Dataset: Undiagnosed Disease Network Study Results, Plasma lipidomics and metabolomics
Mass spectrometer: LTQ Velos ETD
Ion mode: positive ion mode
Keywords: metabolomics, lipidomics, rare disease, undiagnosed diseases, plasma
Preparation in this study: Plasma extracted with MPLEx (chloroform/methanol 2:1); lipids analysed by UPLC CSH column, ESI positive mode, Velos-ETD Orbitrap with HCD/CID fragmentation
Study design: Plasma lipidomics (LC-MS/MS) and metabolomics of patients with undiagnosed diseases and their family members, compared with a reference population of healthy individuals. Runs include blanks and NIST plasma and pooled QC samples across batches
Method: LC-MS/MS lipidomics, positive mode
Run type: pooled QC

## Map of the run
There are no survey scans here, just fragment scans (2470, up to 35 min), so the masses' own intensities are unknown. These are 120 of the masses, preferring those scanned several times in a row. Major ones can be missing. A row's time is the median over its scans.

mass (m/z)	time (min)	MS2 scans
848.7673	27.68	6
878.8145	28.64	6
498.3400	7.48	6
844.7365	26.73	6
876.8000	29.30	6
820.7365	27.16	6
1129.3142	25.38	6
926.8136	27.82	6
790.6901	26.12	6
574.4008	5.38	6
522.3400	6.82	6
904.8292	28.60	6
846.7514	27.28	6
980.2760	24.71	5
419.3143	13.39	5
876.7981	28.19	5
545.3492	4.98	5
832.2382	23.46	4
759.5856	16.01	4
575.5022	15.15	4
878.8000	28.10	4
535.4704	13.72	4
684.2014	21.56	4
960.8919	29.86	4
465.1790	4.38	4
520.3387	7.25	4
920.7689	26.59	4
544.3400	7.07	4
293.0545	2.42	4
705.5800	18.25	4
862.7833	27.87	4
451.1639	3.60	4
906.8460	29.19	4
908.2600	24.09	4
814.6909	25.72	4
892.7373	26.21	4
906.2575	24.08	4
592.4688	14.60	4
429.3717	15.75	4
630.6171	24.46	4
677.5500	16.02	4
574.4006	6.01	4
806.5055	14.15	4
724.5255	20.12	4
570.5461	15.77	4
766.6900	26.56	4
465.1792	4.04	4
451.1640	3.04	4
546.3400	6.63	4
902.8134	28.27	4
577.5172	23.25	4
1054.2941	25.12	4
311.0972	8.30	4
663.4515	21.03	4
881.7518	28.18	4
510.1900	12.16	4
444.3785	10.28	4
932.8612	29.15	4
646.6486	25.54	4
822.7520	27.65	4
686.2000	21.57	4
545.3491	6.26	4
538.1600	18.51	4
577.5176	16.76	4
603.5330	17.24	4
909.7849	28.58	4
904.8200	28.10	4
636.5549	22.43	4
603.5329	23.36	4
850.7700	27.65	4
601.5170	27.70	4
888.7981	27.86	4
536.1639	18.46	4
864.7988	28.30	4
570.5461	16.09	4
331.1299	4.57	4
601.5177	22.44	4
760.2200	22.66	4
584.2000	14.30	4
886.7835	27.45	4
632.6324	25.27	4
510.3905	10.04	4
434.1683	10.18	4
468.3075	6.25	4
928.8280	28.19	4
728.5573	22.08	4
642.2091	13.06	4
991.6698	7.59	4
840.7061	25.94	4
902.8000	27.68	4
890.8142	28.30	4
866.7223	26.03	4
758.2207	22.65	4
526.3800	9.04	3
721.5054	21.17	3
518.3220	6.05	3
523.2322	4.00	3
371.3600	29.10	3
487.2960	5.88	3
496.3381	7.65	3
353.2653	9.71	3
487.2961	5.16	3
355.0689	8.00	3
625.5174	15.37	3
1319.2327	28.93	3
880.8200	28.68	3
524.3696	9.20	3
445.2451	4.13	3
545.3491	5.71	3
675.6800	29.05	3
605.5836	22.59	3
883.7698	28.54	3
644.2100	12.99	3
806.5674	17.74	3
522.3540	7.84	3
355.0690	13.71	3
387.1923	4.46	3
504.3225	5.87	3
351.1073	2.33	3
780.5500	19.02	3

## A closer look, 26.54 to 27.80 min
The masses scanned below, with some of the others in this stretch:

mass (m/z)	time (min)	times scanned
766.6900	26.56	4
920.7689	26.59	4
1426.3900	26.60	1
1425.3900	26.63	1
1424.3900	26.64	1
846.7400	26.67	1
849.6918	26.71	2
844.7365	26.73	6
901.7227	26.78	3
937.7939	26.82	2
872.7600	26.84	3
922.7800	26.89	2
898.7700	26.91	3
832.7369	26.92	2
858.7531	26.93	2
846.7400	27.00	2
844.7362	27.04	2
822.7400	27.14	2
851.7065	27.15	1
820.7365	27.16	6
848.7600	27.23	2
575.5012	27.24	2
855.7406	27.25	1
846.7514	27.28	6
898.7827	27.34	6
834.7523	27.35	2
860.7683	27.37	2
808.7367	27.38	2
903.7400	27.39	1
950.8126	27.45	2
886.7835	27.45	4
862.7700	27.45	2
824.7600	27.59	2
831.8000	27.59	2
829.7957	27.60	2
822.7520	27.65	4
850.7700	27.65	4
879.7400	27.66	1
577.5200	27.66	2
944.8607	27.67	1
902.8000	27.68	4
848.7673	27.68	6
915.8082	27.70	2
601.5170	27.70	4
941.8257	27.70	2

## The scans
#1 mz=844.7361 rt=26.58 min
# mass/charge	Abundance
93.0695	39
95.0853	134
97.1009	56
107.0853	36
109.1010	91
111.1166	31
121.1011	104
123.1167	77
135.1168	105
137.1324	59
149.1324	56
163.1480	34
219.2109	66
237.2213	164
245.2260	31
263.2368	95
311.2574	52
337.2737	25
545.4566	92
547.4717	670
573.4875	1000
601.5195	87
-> [M+NH4]+ of TG 50:4, C53H94O6 (rule-based lipid annotation). Only the total of carbons and double bonds is known.
Peak formulas, by exact mass: 601.5195 C39H69O4+; 573.4875 C37H65O4+; 547.4717 C35H63O4+; 545.4566 C35H61O4+; 311.2574 C19H35O3+; 263.2368 C18H31O+; 237.2213 C16H29O+; 219.2109 C16H27+; 149.1324 C11H17+; 137.1324 C10H17+; 135.1168 C10H15+; 123.1167 C9H15+; 121.1011 C9H13+; 109.1010 C8H13+; 97.1009 C7H13+; 95.0853 C7H11+

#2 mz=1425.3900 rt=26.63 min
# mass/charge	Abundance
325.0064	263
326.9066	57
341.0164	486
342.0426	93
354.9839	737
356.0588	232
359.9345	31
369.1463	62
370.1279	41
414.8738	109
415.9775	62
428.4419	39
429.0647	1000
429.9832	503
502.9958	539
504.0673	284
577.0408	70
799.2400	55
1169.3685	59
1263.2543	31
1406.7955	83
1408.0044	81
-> Likely siloxane background ion. This scan alone may not settle the call. (p = 0.93)

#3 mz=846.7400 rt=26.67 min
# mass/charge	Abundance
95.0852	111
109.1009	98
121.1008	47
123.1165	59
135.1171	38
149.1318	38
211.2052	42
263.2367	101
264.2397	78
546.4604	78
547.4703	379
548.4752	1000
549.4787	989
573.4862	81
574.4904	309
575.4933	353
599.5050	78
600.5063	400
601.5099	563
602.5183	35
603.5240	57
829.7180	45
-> By mass alone: 123.1165 C9H15+, 109.1009 C8H13+, 95.0852 C7H11+.

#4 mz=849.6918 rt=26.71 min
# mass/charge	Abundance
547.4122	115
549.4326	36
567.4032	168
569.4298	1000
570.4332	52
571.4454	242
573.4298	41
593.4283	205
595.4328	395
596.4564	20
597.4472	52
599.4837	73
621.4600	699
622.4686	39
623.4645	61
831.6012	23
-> Comes out with scan 1, and together they fit one molecule, C53H94O6, as [M+NH4]+ there and [M+Na]+ here. So this ion is probably C53H94NaO6+.

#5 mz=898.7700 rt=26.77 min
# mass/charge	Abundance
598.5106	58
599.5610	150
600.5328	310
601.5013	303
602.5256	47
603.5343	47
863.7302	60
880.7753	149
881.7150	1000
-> Tentative composition C57H102NO6+. What was isolated is the M+2 isotope of that ion.

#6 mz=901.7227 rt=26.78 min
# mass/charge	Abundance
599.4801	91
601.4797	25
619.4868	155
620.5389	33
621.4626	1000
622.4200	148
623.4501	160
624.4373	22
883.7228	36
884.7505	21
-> The ion is C57H98NaO6+. This scan alone may not settle the call.

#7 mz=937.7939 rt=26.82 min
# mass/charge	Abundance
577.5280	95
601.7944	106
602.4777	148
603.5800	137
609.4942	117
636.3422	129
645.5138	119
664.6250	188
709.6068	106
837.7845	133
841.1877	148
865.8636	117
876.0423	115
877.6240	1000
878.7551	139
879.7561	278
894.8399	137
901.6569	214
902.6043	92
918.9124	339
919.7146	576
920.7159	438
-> Tentative composition C59H105N2O6+. Another ion of the same compound would help confirm this.

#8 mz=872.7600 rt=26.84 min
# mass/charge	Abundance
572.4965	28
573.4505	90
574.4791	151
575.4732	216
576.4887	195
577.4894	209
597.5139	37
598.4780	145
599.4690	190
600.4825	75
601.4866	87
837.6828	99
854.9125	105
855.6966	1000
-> Tentative composition C55H100NO6+. What was isolated is the M+2 isotope of that ion.

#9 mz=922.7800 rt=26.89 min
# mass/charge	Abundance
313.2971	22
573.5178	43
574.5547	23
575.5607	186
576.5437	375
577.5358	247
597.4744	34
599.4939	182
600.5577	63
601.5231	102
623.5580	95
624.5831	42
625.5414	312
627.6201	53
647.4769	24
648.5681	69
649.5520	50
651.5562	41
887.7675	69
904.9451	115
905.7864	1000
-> The ion is C59H104NO6+. This scan alone may not settle the call.

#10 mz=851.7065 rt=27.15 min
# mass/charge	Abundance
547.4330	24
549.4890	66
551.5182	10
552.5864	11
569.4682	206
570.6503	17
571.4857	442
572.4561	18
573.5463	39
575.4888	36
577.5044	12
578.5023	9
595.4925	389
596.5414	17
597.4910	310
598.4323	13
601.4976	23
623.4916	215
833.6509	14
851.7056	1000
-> Tentative composition C53H96NaO6+. This scan alone may not settle the call.

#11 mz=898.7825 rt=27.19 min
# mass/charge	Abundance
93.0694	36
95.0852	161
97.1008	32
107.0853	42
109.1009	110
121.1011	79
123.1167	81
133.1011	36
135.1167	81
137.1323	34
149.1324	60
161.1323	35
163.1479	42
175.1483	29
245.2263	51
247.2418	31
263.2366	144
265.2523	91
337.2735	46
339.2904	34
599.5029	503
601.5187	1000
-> [M+NH4]+ of TG 54:5, C57H100O6 (rule-based lipid annotation).
Peak formulas, by exact mass: 601.5187 C39H69O4+; 599.5029 C39H67O4+; 337.2735 C21H37O3+; 265.2523 C18H33O+; 263.2366 C18H31O+; 245.2263 C18H29+; 163.1479 C12H19+; 149.1324 C11H17+; 135.1167 C10H15+; 123.1167 C9H15+; 121.1011 C9H13+; 109.1009 C8H13+; 107.0853 C8H11+; 95.0852 C7H11+

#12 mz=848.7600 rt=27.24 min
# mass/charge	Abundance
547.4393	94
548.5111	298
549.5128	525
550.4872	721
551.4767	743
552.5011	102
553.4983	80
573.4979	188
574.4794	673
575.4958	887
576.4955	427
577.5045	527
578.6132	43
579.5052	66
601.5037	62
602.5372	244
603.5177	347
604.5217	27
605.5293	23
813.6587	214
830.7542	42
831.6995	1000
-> The ion is C53H100NO6+. What was isolated is the M+2 isotope of that ion.

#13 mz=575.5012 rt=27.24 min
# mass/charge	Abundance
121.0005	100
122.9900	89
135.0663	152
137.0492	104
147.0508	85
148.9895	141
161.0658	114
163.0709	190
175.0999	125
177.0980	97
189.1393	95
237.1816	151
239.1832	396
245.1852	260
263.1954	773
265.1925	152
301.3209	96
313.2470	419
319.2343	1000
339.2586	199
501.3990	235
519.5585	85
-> Tentative composition C37H67O4+. This scan alone may not settle the call. Much of the strong signal is not assigned to this ion.

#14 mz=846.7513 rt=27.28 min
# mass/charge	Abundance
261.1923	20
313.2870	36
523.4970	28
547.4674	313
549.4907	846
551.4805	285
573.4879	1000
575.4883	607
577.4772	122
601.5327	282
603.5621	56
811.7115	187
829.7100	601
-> Tentative composition C53H100NO6+.

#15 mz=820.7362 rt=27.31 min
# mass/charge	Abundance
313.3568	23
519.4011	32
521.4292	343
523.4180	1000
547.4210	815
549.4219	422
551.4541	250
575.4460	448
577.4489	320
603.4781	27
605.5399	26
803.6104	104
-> The ion is C51H98NO6+. This scan alone may not settle the call. Much of the strong signal is not assigned to this ion.

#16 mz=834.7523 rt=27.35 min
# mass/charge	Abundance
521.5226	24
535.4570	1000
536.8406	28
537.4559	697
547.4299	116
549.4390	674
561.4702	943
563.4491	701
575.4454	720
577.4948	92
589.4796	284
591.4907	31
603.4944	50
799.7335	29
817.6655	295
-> The ion is C52H100NO6+. This scan alone may not settle the call.

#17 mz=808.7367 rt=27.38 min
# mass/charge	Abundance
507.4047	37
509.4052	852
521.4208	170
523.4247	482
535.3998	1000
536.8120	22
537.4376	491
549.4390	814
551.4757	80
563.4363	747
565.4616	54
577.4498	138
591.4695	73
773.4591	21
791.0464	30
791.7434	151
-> Tentative composition C50H98NO6+. This scan alone may not settle the call. Much of the strong signal is not assigned to this ion.

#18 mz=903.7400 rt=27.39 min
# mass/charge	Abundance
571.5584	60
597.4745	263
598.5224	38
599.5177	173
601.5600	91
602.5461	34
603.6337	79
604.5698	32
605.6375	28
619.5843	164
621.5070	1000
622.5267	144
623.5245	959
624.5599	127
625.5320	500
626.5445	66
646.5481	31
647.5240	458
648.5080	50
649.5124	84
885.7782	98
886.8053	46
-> Elutes with scan 11, and the two masses fit one molecule, C57H100O6, as [M+NH4]+ there and [M+Na]+ here. So this ion is probably C57H100NaO6+.
Peak formulas, by exact mass: 625.5320 C43H70NaO+; 623.5245 C38H71O6+; 622.5267 C40H71NaO3+•; 599.5177 C41H68NaO+

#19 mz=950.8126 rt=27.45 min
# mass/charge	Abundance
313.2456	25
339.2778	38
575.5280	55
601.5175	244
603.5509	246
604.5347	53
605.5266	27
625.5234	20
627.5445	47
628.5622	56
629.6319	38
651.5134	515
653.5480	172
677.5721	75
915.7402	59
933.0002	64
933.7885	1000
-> Tentative composition C61H108NO6+.
Peak formulas, by exact mass: 933.7885 C61H105O6+ (NH3 lost); 677.5721 C42H77O6+; 653.5480 C43H73O4+; 603.5509 C43H71O+; 601.5175 C39H69O4+

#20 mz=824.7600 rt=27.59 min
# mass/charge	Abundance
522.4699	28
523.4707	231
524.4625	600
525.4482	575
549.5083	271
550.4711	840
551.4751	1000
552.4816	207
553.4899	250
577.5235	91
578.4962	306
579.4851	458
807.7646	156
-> Tentative composition C51H100NO6+. What was isolated is the M+2 isotope of that ion.

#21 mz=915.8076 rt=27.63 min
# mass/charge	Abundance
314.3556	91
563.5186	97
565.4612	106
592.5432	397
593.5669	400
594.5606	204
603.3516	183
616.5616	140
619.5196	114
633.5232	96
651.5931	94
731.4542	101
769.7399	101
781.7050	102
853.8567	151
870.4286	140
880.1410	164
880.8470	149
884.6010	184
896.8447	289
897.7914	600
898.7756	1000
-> Tentative composition C57H107N2O6+. Another ion of the same compound would help confirm this.

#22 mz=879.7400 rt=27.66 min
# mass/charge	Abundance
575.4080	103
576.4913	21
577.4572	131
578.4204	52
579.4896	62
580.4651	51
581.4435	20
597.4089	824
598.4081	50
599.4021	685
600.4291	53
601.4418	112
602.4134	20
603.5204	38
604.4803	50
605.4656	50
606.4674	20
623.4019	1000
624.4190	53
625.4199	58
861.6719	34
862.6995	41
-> Tentative composition C55H100NaO6+. This scan alone may not settle the call.

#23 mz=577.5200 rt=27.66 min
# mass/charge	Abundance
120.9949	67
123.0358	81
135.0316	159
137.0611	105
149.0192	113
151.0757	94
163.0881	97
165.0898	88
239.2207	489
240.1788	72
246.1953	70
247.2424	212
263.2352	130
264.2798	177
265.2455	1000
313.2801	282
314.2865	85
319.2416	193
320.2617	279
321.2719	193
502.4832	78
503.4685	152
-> The ion is C37H69O4+. This scan alone may not settle the call. Much of the strong signal is not assigned to this ion.

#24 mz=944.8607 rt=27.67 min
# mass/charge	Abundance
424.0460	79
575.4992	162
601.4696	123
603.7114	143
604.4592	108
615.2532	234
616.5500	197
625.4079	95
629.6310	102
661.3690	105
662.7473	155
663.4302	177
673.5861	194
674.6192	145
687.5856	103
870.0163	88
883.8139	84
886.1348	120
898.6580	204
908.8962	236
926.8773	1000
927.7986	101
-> Tentative composition C60H114NO6+.

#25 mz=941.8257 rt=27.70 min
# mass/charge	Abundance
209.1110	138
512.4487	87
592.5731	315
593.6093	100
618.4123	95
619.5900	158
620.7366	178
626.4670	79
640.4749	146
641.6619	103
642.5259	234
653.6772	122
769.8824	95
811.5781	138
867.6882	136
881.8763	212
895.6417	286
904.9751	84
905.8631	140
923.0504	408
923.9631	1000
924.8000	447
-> Tentative composition C59H109N2O6+. Another ion of the same compound would help confirm this.

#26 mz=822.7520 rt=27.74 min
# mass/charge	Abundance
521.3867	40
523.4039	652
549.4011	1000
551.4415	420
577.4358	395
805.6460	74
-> The ion is C51H100NO6+. This scan alone may not settle the call. Much of the strong signal is not assigned to this ion.

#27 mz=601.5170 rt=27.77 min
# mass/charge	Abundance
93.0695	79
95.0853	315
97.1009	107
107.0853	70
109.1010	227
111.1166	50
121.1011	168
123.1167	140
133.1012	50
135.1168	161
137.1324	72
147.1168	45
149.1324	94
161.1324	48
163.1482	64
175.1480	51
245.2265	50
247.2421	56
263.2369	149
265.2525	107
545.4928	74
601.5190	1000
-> Tentative composition C39H69O4+. (p = 0.85).
Peak formulas, by exact mass: 601.5190 C39H69O4+ precursor; 545.4928 C36H65O3+ (C3H4O lost); 265.2525 C18H33O+; 263.2369 C18H31O+; 247.2421 C18H31+; 245.2265 C18H29+; 175.1480 C13H19+; 163.1482 C12H19+; 161.1324 C12H17+; 149.1324 C11H17+; 147.1168 C11H15+; 137.1324 C10H17+; 135.1168 C10H15+; 133.1012 C10H13+; 123.1167 C9H15+; 121.1011 C9H13+; 111.1166 C8H15+; 109.1010 C8H13+; 107.0853 C8H11+; 97.1009 C7H13+; 95.0853 C7H11+; 93.0695 C7H9+

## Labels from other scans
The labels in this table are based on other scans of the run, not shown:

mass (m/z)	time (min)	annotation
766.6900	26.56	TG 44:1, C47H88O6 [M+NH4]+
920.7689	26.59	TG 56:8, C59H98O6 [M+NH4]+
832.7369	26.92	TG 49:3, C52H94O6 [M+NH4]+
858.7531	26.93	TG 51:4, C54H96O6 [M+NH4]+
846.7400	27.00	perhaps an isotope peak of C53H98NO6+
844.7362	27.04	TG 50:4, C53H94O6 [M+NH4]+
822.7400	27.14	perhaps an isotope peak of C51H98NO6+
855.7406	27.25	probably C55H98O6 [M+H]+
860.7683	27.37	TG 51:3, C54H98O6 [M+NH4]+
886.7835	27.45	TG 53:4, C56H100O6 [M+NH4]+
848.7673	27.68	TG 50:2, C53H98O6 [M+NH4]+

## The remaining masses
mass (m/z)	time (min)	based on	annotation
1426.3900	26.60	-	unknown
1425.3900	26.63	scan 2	probably a siloxane background ion
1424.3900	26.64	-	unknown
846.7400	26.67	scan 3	unknown
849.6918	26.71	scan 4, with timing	probably [M+Na]+ of the molecule that gives 844.7365 (TG 50:4)
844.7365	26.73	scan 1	TG 50:4, C53H94O6 [M+NH4]+
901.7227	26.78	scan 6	probably C57H98NaO6+
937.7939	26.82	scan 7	tentatively C59H105N2O6+
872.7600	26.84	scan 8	perhaps an isotope peak of C55H100NO6+
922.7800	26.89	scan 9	probably C59H104NO6+
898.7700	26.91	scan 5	perhaps an isotope peak of C57H102NO6+
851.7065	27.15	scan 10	tentatively C53H96NaO6+
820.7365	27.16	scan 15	probably C51H98NO6+ (the spectrum may be mixed)
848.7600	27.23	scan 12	perhaps an isotope peak of C53H100NO6+
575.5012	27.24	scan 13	tentatively C37H67O4+ (the spectrum may be mixed)
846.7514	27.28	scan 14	tentatively C53H100NO6+
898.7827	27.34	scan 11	TG 54:5, C57H100O6 [M+NH4]+
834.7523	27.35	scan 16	probably C52H100NO6+
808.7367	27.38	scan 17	tentatively C50H98NO6+ (the spectrum may be mixed)
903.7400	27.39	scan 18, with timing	probably [M+Na]+ of the molecule that gives 898.7827 (TG 54:5)
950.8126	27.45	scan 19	tentatively C61H108NO6+
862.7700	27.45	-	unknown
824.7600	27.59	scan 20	perhaps an isotope peak of C51H100NO6+
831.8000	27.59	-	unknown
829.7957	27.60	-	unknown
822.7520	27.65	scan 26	probably C51H100NO6+ (the spectrum may be mixed)
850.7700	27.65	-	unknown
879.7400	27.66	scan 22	tentatively C55H100NaO6+
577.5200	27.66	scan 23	probably C37H69O4+ (the spectrum may be mixed)
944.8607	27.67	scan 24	tentatively C60H114NO6+
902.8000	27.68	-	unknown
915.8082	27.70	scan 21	tentatively C57H107N2O6+
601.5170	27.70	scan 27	tentatively C39H69O4+
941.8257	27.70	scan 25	tentatively C59H109N2O6+

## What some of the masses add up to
- At 26.73 min, 2 masses probably come from one molecule, TG 50:4 (C53H94O6): 844.7365 [M+NH4]+ and 849.6918 [M+Na]+.
- At 27.34 min, 2 masses probably come from one molecule, TG 54:5 (C57H100O6): 898.7827 [M+NH4]+ and 903.7400 [M+Na]+.